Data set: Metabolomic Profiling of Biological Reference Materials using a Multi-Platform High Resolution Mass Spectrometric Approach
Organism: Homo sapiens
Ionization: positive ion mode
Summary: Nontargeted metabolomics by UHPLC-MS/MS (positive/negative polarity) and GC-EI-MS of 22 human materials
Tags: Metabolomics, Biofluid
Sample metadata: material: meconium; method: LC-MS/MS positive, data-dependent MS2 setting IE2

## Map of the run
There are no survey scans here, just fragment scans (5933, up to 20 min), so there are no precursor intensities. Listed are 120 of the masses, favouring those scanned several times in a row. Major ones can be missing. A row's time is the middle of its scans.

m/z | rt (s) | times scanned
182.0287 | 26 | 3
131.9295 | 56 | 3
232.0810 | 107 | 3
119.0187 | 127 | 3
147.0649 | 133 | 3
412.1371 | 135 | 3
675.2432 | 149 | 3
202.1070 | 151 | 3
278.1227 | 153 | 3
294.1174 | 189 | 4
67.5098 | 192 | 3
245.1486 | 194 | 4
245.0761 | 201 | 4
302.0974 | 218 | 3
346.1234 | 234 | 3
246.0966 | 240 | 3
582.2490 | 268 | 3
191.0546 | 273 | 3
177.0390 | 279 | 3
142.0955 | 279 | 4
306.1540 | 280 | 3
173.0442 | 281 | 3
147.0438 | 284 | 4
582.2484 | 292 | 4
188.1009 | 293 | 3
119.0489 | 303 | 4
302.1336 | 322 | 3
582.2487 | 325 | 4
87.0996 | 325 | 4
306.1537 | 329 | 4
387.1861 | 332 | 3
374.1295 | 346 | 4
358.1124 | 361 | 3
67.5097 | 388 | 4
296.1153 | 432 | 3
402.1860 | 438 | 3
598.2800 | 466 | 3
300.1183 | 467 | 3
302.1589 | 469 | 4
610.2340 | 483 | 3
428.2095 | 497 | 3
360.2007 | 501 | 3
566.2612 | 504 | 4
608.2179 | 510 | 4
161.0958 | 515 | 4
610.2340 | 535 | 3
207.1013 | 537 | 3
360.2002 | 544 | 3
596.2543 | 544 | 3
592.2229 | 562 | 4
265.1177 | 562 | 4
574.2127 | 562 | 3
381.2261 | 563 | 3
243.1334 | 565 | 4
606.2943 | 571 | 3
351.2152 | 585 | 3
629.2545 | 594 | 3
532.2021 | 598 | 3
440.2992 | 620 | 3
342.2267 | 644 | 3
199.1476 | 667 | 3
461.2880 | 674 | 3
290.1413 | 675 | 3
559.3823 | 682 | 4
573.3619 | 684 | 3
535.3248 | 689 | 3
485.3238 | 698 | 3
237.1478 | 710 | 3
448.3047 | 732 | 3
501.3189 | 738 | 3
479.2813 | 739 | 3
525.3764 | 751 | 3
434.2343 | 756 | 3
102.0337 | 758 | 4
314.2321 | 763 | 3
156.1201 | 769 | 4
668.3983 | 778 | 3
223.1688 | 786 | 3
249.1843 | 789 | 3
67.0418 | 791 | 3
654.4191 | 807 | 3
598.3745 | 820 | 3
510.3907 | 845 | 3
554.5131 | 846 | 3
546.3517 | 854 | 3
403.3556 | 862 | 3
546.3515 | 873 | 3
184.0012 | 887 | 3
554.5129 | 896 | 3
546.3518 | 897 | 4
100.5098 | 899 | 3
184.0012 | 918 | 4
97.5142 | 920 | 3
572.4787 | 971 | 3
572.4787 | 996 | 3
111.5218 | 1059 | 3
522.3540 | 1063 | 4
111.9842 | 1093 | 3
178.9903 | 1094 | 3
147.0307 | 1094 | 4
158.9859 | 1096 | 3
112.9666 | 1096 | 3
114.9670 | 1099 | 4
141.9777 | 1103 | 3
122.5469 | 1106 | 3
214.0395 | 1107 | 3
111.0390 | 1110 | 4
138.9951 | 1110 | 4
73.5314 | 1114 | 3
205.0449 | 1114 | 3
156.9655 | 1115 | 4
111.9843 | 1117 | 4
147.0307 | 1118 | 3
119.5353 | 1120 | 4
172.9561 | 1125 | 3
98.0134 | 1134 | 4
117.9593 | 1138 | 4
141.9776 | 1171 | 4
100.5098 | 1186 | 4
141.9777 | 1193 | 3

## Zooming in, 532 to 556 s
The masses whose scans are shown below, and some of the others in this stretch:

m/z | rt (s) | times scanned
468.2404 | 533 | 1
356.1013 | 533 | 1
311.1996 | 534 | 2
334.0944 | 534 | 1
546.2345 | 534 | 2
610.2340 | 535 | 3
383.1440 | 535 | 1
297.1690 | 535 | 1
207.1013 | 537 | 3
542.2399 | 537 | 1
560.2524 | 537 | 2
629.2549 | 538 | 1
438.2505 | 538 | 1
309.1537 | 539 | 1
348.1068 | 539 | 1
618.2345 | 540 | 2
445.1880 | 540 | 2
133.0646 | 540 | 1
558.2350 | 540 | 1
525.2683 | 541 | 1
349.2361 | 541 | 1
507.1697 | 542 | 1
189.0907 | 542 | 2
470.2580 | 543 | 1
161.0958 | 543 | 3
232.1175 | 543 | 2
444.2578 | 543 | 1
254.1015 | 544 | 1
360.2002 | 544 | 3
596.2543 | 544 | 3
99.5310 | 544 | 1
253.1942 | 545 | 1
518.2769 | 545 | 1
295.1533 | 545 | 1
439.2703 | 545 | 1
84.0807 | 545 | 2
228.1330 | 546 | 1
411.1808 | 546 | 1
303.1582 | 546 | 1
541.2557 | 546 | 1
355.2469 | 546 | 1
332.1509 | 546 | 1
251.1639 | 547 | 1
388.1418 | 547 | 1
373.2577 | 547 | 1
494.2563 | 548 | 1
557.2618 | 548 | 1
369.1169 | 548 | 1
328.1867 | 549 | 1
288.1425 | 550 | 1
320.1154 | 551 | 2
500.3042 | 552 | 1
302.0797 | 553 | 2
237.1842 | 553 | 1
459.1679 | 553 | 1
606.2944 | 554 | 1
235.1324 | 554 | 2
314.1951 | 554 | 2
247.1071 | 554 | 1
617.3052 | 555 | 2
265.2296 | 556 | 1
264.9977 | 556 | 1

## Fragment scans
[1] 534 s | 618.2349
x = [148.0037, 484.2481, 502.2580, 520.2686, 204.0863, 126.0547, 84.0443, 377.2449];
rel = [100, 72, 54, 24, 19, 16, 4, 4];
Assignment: Tentatively 3-Sulfocholyltaurine, CC(CCC(=O)NCCS(=O)(=O)O)C1CCC2C3C(O)CC4CC(OS(=O)(=O)O)CCC4(C)C3CC(O)C12C or a related isomer (C26H45NO10S2, [M+Na]+). (p = 0.51). Likely class: Steroids and steroid derivatives.
Fragment ions:
- m/z 84.0443 C4H6NO+
- m/z 126.0547 C6H8NO2+
- m/z 484.2481 C25H40O7S+•
- m/z 520.2686 C26H43NNaO6S+ (H2O4S lost)
Candidates for C26H45NO10S2 [M+Na]+, with the chance of each:
- 3-Sulfocholyltaurine, CC(CCC(=O)NCCS(=O)(=O)O)C1CCC2C3C(O)CC4CC(OS(=O)(=O)O)CCC4(C)C3CC(O)C12C 13%
- CC(CCC(=O)NCCS(=O)(=O)O)C1CCC2C3C(OS(=O)(=O)O)CC4CC(O)CCC4(C)C3CC(O)C12C 9%
- CC(CCC(=O)NCCS(=O)(=O)O)C1CCC2C3C(OS(=O)(=O)O)C(O)C4CC(O)CCC4(C)C3CCC12C 7%
- other 71%

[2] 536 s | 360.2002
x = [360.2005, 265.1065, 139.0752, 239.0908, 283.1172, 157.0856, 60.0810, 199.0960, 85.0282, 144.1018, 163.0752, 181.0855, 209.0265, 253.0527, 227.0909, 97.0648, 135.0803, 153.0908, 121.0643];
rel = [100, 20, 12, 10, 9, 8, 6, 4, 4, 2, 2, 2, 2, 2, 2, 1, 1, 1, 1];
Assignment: Ion C17H30NO7+, likely [M+H]+ of C17H29NO7; structure open. (p = 0.90). Likely class: Fatty Acyls.
Fragment ions:
- m/z 60.0810 C3H10N+
- m/z 85.0282 C4H5O2+
- m/z 97.0648 C6H9O+
- m/z 121.0643 C8H9O+
- m/z 135.0803 C9H11O+
- m/z 139.0752 C8H11O2+
- m/z 144.1018 C7H14NO2+
- m/z 153.0908 C9H13O2+
- m/z 157.0856 C8H13O3+
- m/z 163.0752 C10H11O2+
- m/z 181.0855 C10H13O3+ (C7H17NO4 lost)
- m/z 199.0960 C10H15O4+ (C7H15NO3 lost)
- m/z 227.0909 C11H15O5+ (C6H15NO2 lost)
- m/z 265.1065 C14H17O5+
- m/z 283.1172 C14H19O6+
- m/z 360.2005 C17H30NO7+ precursor

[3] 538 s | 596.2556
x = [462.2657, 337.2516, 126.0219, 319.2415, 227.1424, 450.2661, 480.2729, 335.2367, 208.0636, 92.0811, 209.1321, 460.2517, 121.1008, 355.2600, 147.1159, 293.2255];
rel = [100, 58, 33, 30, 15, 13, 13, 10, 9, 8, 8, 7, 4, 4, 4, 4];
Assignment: Comes out with scan 1, and together they fit one molecule, C26H45NO10S2, as [M+Na]+ there and [M+H]+ here. Tentatively 3-Sulfocholyltaurine, CC(CCC(=O)NCCS(=O)(=O)O)C1CCC2C3C(O)CC4CC(OS(=O)(=O)O)CCC4(C)C3CC(O)C12C or a related isomer (C26H45NO10S2, [M+H]+). (p = 0.52). Likely class: Steroids and steroid derivatives.
Fragment ions:
- m/z 121.1008 C9H13+
- m/z 126.0219 C2H8NO3S+
- m/z 147.1159 C11H15+
- m/z 208.0636 C7H14NO4S+
- m/z 209.1321 C16H17+
- m/z 227.1424 C16H19O+
- m/z 293.2255 C22H29+
- m/z 319.2415 C24H31+
- m/z 335.2367 C24H31O+
- m/z 337.2516 C24H33O+
- m/z 450.2661 C25H40NO4S+
- m/z 460.2517 C22H38NO9+ (C4H8OS2 lost)
Candidates for C26H45NO10S2 [M+H]+, with the chance of each:
- 3-Sulfocholyltaurine, CC(CCC(=O)NCCS(=O)(=O)O)C1CCC2C3C(O)CC4CC(OS(=O)(=O)O)CCC4(C)C3CC(O)C12C 22%
- CC(CCC(=O)NCCS(=O)(=O)O)C1CCC2C3C(OS(=O)(=O)O)CC4CC(O)CCC4(C)C3CC(O)C12C 5%
- CC(CCC(=O)NCCS(=O)(=O)O)C1CCC2C3C(O)CC4CC(O)CCC4(C)C3CC(OS(=O)(=O)O)C12C (in silico) 4%
- CC(CCC(=O)NCCS(=O)(=O)O)C1CCC2C3C(OS(=O)(=O)O)C(O)C4CC(O)CCC4(C)C3CCC12C 3%
- other 66%

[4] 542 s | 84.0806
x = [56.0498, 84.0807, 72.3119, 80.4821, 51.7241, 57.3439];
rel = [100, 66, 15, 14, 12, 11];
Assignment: The ion is C5H10N+. A better scan would help confirm this. (p = 0.98).
Fragment ions:
- m/z 56.0498 C3H6N+ (C2H4 lost)
- m/z 84.0807 C5H10N+ precursor
Candidates for C5H9N [M+H]+, with the chance of each:
- Pentanenitrile, CCCCC#N 11%
- 2-Methylbutyronitrile, CCC(C)C#N 4%
- other 85%

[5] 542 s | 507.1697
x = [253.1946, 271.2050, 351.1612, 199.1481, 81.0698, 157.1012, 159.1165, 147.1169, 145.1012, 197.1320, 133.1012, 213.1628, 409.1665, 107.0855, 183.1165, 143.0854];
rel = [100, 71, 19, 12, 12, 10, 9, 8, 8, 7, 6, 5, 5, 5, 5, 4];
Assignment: By mass alone: 159.1165 C12H15+, 157.1012 C12H13+, 147.1169 C11H15+, 145.1012 C11H13+, 133.1012 C10H13+, 81.0698 C6H9+.

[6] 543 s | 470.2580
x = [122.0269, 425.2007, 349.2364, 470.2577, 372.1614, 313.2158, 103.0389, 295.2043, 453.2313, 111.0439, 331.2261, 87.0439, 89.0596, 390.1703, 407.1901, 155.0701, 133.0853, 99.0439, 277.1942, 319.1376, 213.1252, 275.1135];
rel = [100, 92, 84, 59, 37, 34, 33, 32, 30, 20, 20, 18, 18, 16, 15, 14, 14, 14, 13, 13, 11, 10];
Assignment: Neutral losses: NH3 to 453.2313, C2H7N to 425.2007. By mass alone: 155.0701 C8H11O3+, 111.0439 C6H7O2+, 103.0389 C4H7O3+, 99.0439 C5H7O2+, 89.0596 C4H9O2+, 87.0439 C4H7O2+. Possible markers: 89.0596 (polyethylene glycol unit).

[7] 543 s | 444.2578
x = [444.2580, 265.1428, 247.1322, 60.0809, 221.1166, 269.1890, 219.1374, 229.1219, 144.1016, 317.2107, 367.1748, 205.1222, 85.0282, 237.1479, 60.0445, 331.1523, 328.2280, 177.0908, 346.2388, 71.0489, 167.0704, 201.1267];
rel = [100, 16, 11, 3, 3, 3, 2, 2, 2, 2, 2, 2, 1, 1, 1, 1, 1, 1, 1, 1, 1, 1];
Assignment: Tentative composition C22H38NO8+. (p = 0.76).
Fragment ions:
- m/z 60.0445 C2H6NO+
- m/z 60.0809 C3H10N+
- m/z 71.0489 C4H7O+
- m/z 85.0282 C4H5O2+
- m/z 144.1016 C7H14NO2+
- m/z 167.0704 C9H11O3+
- m/z 177.0908 C11H13O2+
- m/z 201.1267 C14H17O+
- m/z 205.1222 C13H17O2+
- m/z 219.1374 C14H19O2+
- m/z 221.1166 C13H17O3+
- m/z 229.1219 C15H17O2+
- m/z 237.1479 C14H21O3+
- m/z 265.1428 C15H21O4+ (C7H17NO4 lost)
- m/z 269.1890 C19H25O+
- m/z 317.2107 C20H29O3+
- m/z 331.1523 C19H23O5+
- m/z 367.1748 C19H27O7+
- m/z 444.2580 C22H38NO8+ precursor

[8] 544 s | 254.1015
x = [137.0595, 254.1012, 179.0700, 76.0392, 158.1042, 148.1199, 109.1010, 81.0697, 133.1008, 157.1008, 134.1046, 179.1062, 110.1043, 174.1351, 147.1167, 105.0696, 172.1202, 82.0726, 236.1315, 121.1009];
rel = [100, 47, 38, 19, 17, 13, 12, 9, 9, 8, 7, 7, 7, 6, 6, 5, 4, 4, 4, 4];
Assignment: Ion C12H16NO5+, likely [M+H]+ of C12H15NO5; structure open. A better scan would help confirm this. (p = 0.85).
Fragment ions:
- m/z 76.0392 C2H6NO2+ (C10H10O3 lost)
- m/z 81.0697 C6H9+ (C6H7NO5 lost)
- m/z 105.0696 C8H9+ (C4H7NO5 lost)
- m/z 109.1010 C8H13+ (C4H3NO5 lost)
- m/z 121.1009 C9H13+ (C3H3NO5 lost)
- m/z 133.1008 C10H13+ (C2H3NO5 lost)
- m/z 137.0595 C8H9O2+ (C4H7NO3 lost)
- m/z 147.1167 C11H15+ (CHNO5 lost)
- m/z 179.0700 C10H11O3+ (C2H5NO2 lost)
- m/z 179.1062 C11H15O2+ (CHNO3 lost)
- m/z 254.1012 C12H16NO5+ precursor

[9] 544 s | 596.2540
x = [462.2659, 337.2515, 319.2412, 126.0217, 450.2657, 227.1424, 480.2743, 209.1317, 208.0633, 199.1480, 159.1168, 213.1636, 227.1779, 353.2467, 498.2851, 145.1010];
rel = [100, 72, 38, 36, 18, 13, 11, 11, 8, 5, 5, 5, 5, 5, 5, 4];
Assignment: Elutes with scan 1, and together they fit one molecule, C26H45NO10S2, as [M+Na]+ there and [M+H]+ here. That would make the ion C26H46NO10S2+.
Fragment ions:
- m/z 126.0217 C2H8NO3S+
- m/z 145.1010 C11H13+
- m/z 159.1168 C12H15+
- m/z 199.1480 C15H19+
- m/z 208.0633 C7H14NO4S+
- m/z 209.1317 C16H17+
- m/z 213.1636 C16H21+
- m/z 227.1424 C16H19O+
- m/z 319.2412 C24H31+
- m/z 337.2515 C24H33O+
- m/z 353.2467 C24H33O2+
- m/z 450.2657 C25H40NO4S+

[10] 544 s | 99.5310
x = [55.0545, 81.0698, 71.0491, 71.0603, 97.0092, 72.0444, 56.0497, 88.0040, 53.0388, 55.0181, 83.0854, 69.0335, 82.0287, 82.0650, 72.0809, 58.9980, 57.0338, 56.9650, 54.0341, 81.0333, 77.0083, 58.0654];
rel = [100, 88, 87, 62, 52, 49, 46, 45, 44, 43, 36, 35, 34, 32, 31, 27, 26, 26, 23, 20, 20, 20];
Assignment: Unknown.

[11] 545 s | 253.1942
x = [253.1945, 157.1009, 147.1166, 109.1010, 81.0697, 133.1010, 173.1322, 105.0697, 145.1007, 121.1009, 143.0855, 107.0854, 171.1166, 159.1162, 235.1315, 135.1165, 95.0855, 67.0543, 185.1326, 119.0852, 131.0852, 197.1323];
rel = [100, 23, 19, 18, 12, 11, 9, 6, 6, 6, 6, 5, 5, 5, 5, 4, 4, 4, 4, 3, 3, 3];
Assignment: Ion C19H25+, likely [M+H-2H2O]+ of C19H28O2; structure open. (p = 0.72).
Fragment ions:
- m/z 67.0543 C5H7+ (C14H18 lost)
- m/z 81.0697 C6H9+ (C13H16 lost)
- m/z 95.0855 C7H11+ (C12H14 lost)
- m/z 105.0697 C8H9+ (C11H16 lost)
- m/z 107.0854 C8H11+ (C11H14 lost)
- m/z 109.1010 C8H13+ (C11H12 lost)
- m/z 119.0852 C9H11+ (C10H14 lost)
- m/z 121.1009 C9H13+ (C10H12 lost)
- m/z 131.0852 C10H11+ (C9H14 lost)
- m/z 133.1010 C10H13+ (C9H12 lost)
- m/z 135.1165 C10H15+ (C9H10 lost)
- m/z 143.0855 C11H11+ (C8H14 lost)
- m/z 145.1007 C11H13+ (C8H12 lost)
- m/z 147.1166 C11H15+ (C8H10 lost)
- m/z 157.1009 C12H13+ (C7H12 lost)
- m/z 159.1162 C12H15+ (C7H10 lost)
- m/z 171.1166 C13H15+ (C6H10 lost)
- m/z 173.1322 C13H17+ (C6H8 lost)
- m/z 185.1326 C14H17+ (C5H8 lost)
- m/z 197.1323 C15H17+ (C4H8 lost)
- m/z 253.1945 C19H25+ precursor
Candidates for C19H28O2 [M+H-2H2O]+, with the chance of each:
- CC12C=CCC1C1C(O)C=C3CC(O)CCC3(C)C1CC2 (in silico) 7%
- CC12CCC(O)CC1=CC=C1C2CCC2(C)C(O)CCC12 6%
- CC12CCC=CC1=CC(O)C1C2CCC2(C)C(O)CCC12 (in silico) 3%
- other 84%

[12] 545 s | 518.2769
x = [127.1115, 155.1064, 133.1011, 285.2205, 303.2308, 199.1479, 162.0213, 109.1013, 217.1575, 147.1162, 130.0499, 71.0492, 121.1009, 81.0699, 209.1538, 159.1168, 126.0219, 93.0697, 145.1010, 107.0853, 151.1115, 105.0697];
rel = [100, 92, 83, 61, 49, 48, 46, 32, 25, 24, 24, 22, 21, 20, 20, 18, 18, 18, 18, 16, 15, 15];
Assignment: Ranked ion formulas (unconfirmed): C25H44NO8S+ 0.61. If C25H44NO8S+: assigned ions: 303.2308 C20H31O2+, 285.2205 C20H29O+, 217.1575 C15H21O+, 209.1538 C13H21O2+, 199.1479 C15H19+, 162.0213 C5H8NO3S+, 159.1168 C12H15+, 155.1064 C9H15O2+, 151.1115 C10H15O+, 147.1162 C11H15+, 145.1010 C11H13+, 133.1011 C10H13+, 130.0499 C5H8NO3+, 127.1115 C8H15O+, 126.0219 C2H8NO3S+, 121.1009 C9H13+, 109.1013 C8H13+, 107.0853 C8H11+, 105.0697 C8H9+, 93.0697 C7H9+, 81.0699 C6H9+, 71.0492 C4H7O+.

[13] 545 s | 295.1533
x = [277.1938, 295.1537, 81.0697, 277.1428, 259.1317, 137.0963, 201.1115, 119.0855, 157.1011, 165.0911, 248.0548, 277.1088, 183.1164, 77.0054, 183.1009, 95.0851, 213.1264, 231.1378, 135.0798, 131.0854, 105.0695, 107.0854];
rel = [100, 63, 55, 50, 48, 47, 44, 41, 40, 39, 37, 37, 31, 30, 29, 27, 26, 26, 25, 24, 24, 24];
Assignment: Tentative composition C16H23O5+. (p = 0.84).
Fragment ions:
- m/z 81.0697 C6H9+
- m/z 95.0851 C7H11+
- m/z 105.0695 C8H9+ (C8H14O5 lost)
- m/z 107.0854 C8H11+ (C8H12O5 lost)
- m/z 119.0855 C9H11+ (C7H12O5 lost)
- m/z 131.0854 C10H11+ (C6H12O5 lost)
- m/z 135.0798 C9H11O+ (C7H12O4 lost)
- m/z 137.0963 C9H13O+ (C7H10O4 lost)
- m/z 157.1011 C12H13+ (C4H10O5 lost)
- m/z 165.0911 C10H13O2+ (C6H10O3 lost)
- m/z 183.1009 C10H15O3+ (C6H8O2 lost)
- m/z 183.1164 C14H15+
- m/z 201.1115 C10H17O4+ (C6H6O lost)
- m/z 213.1264 C15H17O+
- m/z 231.1378 C15H19O2+ (CH2O2 + H2O lost)
- m/z 259.1317 C16H19O3+ (2 H2O lost)
- m/z 277.1428 C16H21O4+ (H2O lost)
- m/z 295.1537 C16H23O5+ precursor

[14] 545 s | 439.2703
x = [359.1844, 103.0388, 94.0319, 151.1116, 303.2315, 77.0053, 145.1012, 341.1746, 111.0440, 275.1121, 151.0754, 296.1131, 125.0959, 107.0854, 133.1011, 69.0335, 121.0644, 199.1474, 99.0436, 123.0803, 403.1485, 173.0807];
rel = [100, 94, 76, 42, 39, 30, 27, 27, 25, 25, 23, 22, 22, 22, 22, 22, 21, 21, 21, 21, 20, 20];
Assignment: By mass alone: 173.0807 C8H13O4+, 151.1116 C10H15O+, 151.0754 C9H11O2+, 145.1012 C11H13+, 133.1011 C10H13+, 125.0959 C8H13O+, 123.0803 C8H11O+, 121.0644 C8H9O+, 111.0440 C6H7O2+, 107.0854 C8H11+, 103.0388 C4H7O3+, 99.0436 C5H7O2+, 69.0335 C4H5O+.

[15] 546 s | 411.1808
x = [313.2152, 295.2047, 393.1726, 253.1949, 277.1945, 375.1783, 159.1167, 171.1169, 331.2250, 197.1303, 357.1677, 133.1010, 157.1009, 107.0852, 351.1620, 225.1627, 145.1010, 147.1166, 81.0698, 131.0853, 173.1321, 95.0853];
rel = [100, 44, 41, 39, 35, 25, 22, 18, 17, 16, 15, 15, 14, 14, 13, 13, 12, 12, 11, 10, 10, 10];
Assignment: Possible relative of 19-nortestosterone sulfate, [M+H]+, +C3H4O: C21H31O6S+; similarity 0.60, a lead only. Neutral losses: SO3 to 331.2250. By mass alone: 173.1321 C13H17+, 171.1169 C13H15+, 159.1167 C12H15+, 157.1009 C12H13+, 147.1166 C11H15+, 145.1010 C11H13+, 133.1010 C10H13+, 131.0853 C10H11+, 107.0852 C8H11+, 95.0853 C7H11+, 81.0698 C6H9+.

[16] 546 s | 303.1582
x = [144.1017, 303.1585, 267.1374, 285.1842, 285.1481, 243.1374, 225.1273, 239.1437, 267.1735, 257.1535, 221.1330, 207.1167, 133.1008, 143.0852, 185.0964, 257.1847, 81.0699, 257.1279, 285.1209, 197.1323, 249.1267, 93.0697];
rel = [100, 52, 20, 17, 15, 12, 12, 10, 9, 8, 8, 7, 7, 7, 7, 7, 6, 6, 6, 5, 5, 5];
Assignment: The ion is C18H23O4+.

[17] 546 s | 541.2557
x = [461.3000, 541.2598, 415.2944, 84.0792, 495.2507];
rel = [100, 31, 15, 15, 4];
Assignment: Tentative composition C26H41N2O8S+. (p = 0.58).
Fragment ions:
- m/z 415.2944 C25H39N2O3+ (CH2O5S lost)
- m/z 461.3000 C26H41N2O5+ (SO3 lost)
- m/z 495.2507 C25H39N2O6S+ (CH2O2 lost)
- m/z 541.2598 C26H41N2O8S+ precursor

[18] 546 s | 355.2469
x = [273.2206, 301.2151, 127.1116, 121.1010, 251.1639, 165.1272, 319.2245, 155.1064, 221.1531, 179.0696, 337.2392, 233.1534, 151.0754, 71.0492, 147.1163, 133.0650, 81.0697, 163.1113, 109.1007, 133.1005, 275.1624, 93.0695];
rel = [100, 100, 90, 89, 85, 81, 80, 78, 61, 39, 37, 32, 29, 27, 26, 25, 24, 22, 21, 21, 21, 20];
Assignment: Ion C20H35O5+, likely [M+H]+ of C20H34O5; structure open. (p = 0.91).
Fragment ions:
- m/z 71.0492 C4H7O+
- m/z 81.0697 C6H9+
- m/z 93.0695 C7H9+
- m/z 109.1007 C8H13+
- m/z 121.1010 C9H13+
- m/z 127.1116 C8H15O+
- m/z 133.0650 C9H9O+
- m/z 133.1005 C10H13+
- m/z 147.1163 C11H15+
- m/z 151.0754 C9H11O2+
- m/z 155.1064 C9H15O2+
- m/z 163.1113 C11H15O+ (C9H20O4 lost)
- m/z 165.1272 C11H17O+ (C9H18O4 lost)
- m/z 179.0696 C10H11O3+
- m/z 221.1531 C14H21O2+ (C6H14O3 lost)
- m/z 251.1639 C15H23O3+ (C5H12O2 lost)
- m/z 273.2206 C19H29O+
- m/z 301.2151 C20H29O2+ (3 H2O lost)

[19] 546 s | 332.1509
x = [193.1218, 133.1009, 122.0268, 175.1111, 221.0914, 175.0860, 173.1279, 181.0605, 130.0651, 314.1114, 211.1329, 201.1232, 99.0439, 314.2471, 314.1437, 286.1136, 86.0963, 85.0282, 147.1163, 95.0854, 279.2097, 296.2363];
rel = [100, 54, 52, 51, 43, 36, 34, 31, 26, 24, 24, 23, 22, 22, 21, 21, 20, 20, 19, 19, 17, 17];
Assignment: By mass alone: 147.1163 C11H15+, 133.1009 C10H13+, 130.0651 C9H8N+, 99.0439 C5H7O2+, 95.0854 C7H11+, 86.0963 C5H12N+, 85.0282 C4H5O2+. Possible markers: 130.0651 (indole methylene), 86.0963 (leucine or isoleucine immonium).

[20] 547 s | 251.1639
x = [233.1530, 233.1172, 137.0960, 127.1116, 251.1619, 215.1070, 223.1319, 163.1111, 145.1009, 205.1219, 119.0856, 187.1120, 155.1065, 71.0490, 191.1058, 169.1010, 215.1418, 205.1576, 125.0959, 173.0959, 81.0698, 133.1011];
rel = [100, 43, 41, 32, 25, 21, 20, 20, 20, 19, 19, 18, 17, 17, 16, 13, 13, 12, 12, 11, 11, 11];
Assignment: Ion C15H23O3+, likely [M+H]+ of C15H22O3; structure open. (p = 0.84).
Fragment ions:
- m/z 71.0490 C4H7O+ (C11H16O2 lost)
- m/z 81.0698 C6H9+ (C9H14O3 lost)
- m/z 119.0856 C9H11+ (C6H12O3 lost)
- m/z 125.0959 C8H13O+ (C7H10O2 lost)
- m/z 127.1116 C8H15O+ (C7H8O2 lost)
- m/z 133.1011 C10H13+ (C5H10O3 lost)
- m/z 137.0960 C9H13O+ (C6H10O2 lost)
- m/z 145.1009 C11H13+ (C4H10O3 lost)
- m/z 155.1065 C9H15O2+ (C6H8O lost)
- m/z 163.1111 C11H15O+ (C4H8O2 lost)
- m/z 169.1010 C13H13+
- m/z 173.0959 C12H13O+
- m/z 187.1120 C13H15O+
- m/z 191.1058 C12H15O2+ (C3H8O lost)
- m/z 205.1219 C13H17O2+ (C2H6O lost)
- m/z 205.1576 C14H21O+ (CH2O2 lost)
- m/z 215.1418 C15H19O+ (2 H2O lost)
- m/z 223.1319 C13H19O3+ (C2H4 lost)
- m/z 233.1530 C15H21O2+ (H2O lost)
- m/z 251.1619 C15H23O3+ precursor

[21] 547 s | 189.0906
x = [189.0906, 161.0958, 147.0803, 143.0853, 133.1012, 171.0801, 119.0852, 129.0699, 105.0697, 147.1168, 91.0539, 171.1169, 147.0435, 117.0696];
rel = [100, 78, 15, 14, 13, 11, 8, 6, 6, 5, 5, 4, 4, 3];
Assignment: The ion is C12H13O2+. (p = 1.00).
Fragment ions:
- m/z 91.0539 C7H7+ (C5H6O2 lost)
- m/z 105.0697 C8H9+ (C4H4O2 lost)
- m/z 117.0696 C9H9+ (C3H4O2 lost)
- m/z 119.0852 C9H11+ (C3H2O2 lost)
- m/z 129.0699 C10H9+ (C2H4O2 lost)
- m/z 133.1012 C10H13+ (C2O2 lost)
- m/z 143.0853 C11H11+ (CH2O2 lost)
- m/z 147.0435 C9H7O2+ (C3H6 lost)
- m/z 147.0803 C10H11O+ (C2H2O lost)
- m/z 161.0958 C11H13O+ (CO lost)
- m/z 171.0801 C12H11O+ (H2O lost)
- m/z 189.0906 C12H13O2+ precursor

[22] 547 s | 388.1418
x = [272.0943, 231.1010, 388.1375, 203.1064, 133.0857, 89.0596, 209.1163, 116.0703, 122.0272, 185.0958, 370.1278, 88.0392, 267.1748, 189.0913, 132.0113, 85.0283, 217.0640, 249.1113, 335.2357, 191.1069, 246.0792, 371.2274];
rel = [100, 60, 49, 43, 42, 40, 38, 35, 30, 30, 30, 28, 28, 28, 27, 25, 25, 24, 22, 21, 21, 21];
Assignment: Tentative composition C17H26NO7S+. (p = 0.59).
Fragment ions:
- m/z 85.0283 C4H5O2+
- m/z 88.0392 C3H6NO2+
- m/z 89.0596 C4H9O2+
- m/z 116.0703 C5H10NO2+
- m/z 122.0272 C3H8NO2S+
- m/z 132.0113 C4H6NO2S+
- m/z 133.0857 C6H13O3+
- m/z 185.0958 C13H13O+
- m/z 189.0913 C12H13O2+ (C5H13NO5S lost)
- m/z 191.1069 C12H15O2+ (C5H11NO5S lost)
- m/z 203.1064 C13H15O2+ (C4H11NO5S lost)
- m/z 209.1163 C12H17O3+ (C5H9NO4S lost)
- m/z 231.1010 C14H15O3+
- m/z 246.0792 C10H16NO4S+ (C7H10O3 lost)
- m/z 249.1113 C14H17O4+ (C3H9NO3S lost)
- m/z 272.0943 C12H18NO4S+ (C5H8O3 lost)
- m/z 388.1375 C17H26NO7S+ precursor

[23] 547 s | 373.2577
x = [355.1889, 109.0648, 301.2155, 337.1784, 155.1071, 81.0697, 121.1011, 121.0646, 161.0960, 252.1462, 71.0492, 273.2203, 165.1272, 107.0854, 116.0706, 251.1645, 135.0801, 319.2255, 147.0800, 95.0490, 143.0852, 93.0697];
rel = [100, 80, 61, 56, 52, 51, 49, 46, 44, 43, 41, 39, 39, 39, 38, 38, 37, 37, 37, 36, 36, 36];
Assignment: Tentative composition C20H37O6+. This ion alone may not settle the call. (p = 0.90).
Fragment ions:
- m/z 71.0492 C4H7O+
- m/z 81.0697 C6H9+
- m/z 93.0697 C7H9+
- m/z 95.0490 C6H7O+
- m/z 107.0854 C8H11+
- m/z 109.0648 C7H9O+
- m/z 121.0646 C8H9O+
- m/z 121.1011 C9H13+
- m/z 135.0801 C9H11O+
- m/z 143.0852 C11H11+
- m/z 147.0800 C10H11O+
- m/z 155.1071 C9H15O2+
- m/z 161.0960 C11H13O+
- m/z 165.1272 C11H17O+
- m/z 273.2203 C19H29O+
- m/z 301.2155 C20H29O2+
- m/z 319.2255 C20H31O3+ (3 H2O lost)

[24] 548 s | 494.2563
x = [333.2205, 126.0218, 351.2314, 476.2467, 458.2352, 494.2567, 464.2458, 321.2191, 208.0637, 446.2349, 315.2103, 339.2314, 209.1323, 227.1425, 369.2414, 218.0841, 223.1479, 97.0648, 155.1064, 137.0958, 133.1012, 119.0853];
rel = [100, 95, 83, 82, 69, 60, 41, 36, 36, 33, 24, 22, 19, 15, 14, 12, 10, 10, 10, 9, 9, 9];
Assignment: The ion is C26H40NO6S+. (p = 0.99). Likely class: Steroids and steroid derivatives.
Fragment ions:
- m/z 97.0648 C6H9O+
- m/z 119.0853 C9H11+
- m/z 126.0218 C2H8NO3S+
- m/z 133.1012 C10H13+
- m/z 137.0958 C9H13O+
- m/z 155.1064 C9H15O2+
- m/z 208.0637 C7H14NO4S+
- m/z 209.1323 C16H17+
- m/z 218.0841 C9H16NO3S+
- m/z 223.1479 C17H19+
- m/z 227.1425 C16H19O+
- m/z 315.2103 C24H27+
- m/z 333.2205 C24H29O+
- m/z 339.2314 C23H31O2+ (C3H9NO4S lost)
- m/z 351.2314 C24H31O2+
- m/z 369.2414 C24H33O3+ (C2H7NO3S lost)
- m/z 446.2349 C25H36NO4S+ (CH4O2 lost)
- m/z 458.2352 C26H36NO4S+ (2 H2O lost)
- m/z 464.2458 C25H38NO5S+ (CH2O lost)
- m/z 476.2467 C26H38NO5S+ (H2O lost)
- m/z 494.2567 C26H40NO6S+ precursor

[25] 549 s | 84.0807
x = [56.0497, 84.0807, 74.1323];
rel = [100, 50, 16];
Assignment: Ion C5H10N+, likely [M+H]+ of C5H9N; structure open. A better scan would help confirm this. (p = 0.82).
Fragment ions:
- m/z 56.0497 C3H6N+ (C2H4 lost)
- m/z 84.0807 C5H10N+ precursor

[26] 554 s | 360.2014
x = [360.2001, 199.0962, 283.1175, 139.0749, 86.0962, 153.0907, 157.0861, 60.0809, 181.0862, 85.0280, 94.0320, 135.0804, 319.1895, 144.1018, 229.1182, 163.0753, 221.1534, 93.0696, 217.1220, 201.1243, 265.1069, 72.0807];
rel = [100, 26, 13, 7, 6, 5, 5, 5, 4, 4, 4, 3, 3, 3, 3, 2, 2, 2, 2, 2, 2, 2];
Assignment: Tentatively the lipid CAR 10:2;O3 (C17H29NO7, [M+H]+). (p = 0.52).
Fragment ions:
- m/z 60.0809 C3H10N+
- m/z 72.0807 C4H10N+
- m/z 85.0280 C4H5O2+
- m/z 86.0962 C5H12N+
- m/z 93.0696 C7H9+
- m/z 135.0804 C9H11O+
- m/z 139.0749 C8H11O2+
- m/z 144.1018 C7H14NO2+
- m/z 153.0907 C9H13O2+
- m/z 157.0861 C8H13O3+
- m/z 163.0753 C10H11O2+
- m/z 181.0862 C10H13O3+ (C7H17NO4 lost)
- m/z 199.0962 C10H15O4+ (C7H15NO3 lost)
- m/z 217.1220 C14H17O2+
- m/z 221.1534 C14H21O2+ (C3H9NO5 lost)
- m/z 265.1069 C14H17O5+
- m/z 283.1175 C14H19O6+
- m/z 360.2001 C17H30NO7+ precursor

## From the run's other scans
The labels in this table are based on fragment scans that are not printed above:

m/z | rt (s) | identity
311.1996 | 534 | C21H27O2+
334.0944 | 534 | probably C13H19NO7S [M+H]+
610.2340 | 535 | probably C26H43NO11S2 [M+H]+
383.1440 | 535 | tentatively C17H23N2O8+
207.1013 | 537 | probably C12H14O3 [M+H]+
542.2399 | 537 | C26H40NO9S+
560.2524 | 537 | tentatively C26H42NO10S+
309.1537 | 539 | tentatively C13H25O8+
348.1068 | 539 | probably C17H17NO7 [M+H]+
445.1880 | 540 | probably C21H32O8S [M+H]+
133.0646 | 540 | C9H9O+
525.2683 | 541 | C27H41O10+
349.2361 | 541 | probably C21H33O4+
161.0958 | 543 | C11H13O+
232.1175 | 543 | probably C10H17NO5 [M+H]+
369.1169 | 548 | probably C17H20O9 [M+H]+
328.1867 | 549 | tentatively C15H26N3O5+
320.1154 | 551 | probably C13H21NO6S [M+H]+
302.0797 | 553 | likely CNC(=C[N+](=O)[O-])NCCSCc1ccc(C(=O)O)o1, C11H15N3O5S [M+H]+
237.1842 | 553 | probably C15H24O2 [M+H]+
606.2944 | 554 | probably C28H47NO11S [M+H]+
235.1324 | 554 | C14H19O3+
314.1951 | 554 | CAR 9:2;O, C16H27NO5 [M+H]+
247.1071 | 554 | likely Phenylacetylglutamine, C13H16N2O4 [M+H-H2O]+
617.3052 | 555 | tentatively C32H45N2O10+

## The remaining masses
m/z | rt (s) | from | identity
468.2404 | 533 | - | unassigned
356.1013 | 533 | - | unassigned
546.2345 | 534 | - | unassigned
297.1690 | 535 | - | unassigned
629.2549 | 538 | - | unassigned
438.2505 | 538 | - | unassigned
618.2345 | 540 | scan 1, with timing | probably [M+Na]+ of the molecule that gives 596.2543 (tentatively 3-Sulfocholyltaurine or an isomer)
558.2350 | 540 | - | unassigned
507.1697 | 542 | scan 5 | unassigned
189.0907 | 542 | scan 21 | C12H13O2+
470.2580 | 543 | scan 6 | unassigned
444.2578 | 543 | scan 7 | tentatively C22H38NO8+
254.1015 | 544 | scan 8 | probably C12H15NO5 [M+H]+
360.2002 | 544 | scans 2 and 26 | tentatively CAR 10:2;O3, C17H29NO7 [M+H]+
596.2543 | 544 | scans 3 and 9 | tentatively 3-Sulfocholyltaurine or an isomer, C26H45NO10S2 [M+H]+
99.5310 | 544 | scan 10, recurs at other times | unassigned (perhaps background, or a peak's tail)
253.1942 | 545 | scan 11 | probably C19H28O2 [M+H-2H2O]+
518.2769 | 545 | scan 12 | unassigned
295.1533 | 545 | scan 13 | tentatively C16H23O5+
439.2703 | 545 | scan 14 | unassigned
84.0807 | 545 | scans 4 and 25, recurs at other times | probably C5H9N [M+H]+ (perhaps background, or a peak's tail)
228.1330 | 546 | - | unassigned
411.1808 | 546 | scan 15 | unassigned
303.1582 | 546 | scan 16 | probably C18H23O4+
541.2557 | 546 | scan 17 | tentatively C26H41N2O8S+
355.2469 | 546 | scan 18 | probably C20H34O5 [M+H]+
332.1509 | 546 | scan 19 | unassigned
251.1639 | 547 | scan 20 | probably C15H22O3 [M+H]+
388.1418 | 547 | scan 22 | tentatively C17H26NO7S+
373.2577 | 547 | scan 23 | tentatively C20H37O6+
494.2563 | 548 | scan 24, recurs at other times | C26H40NO6S+ (perhaps background, or a peak's tail)
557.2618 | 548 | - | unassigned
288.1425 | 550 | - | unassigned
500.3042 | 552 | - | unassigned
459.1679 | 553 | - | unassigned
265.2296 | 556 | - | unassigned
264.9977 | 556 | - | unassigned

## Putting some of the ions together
- At 544 s, 2 masses probably come from one molecule, tentatively 3-Sulfocholyltaurine or an isomer (C26H45NO10S2): 596.2543 [M+H]+ and 618.2345 [M+Na]+.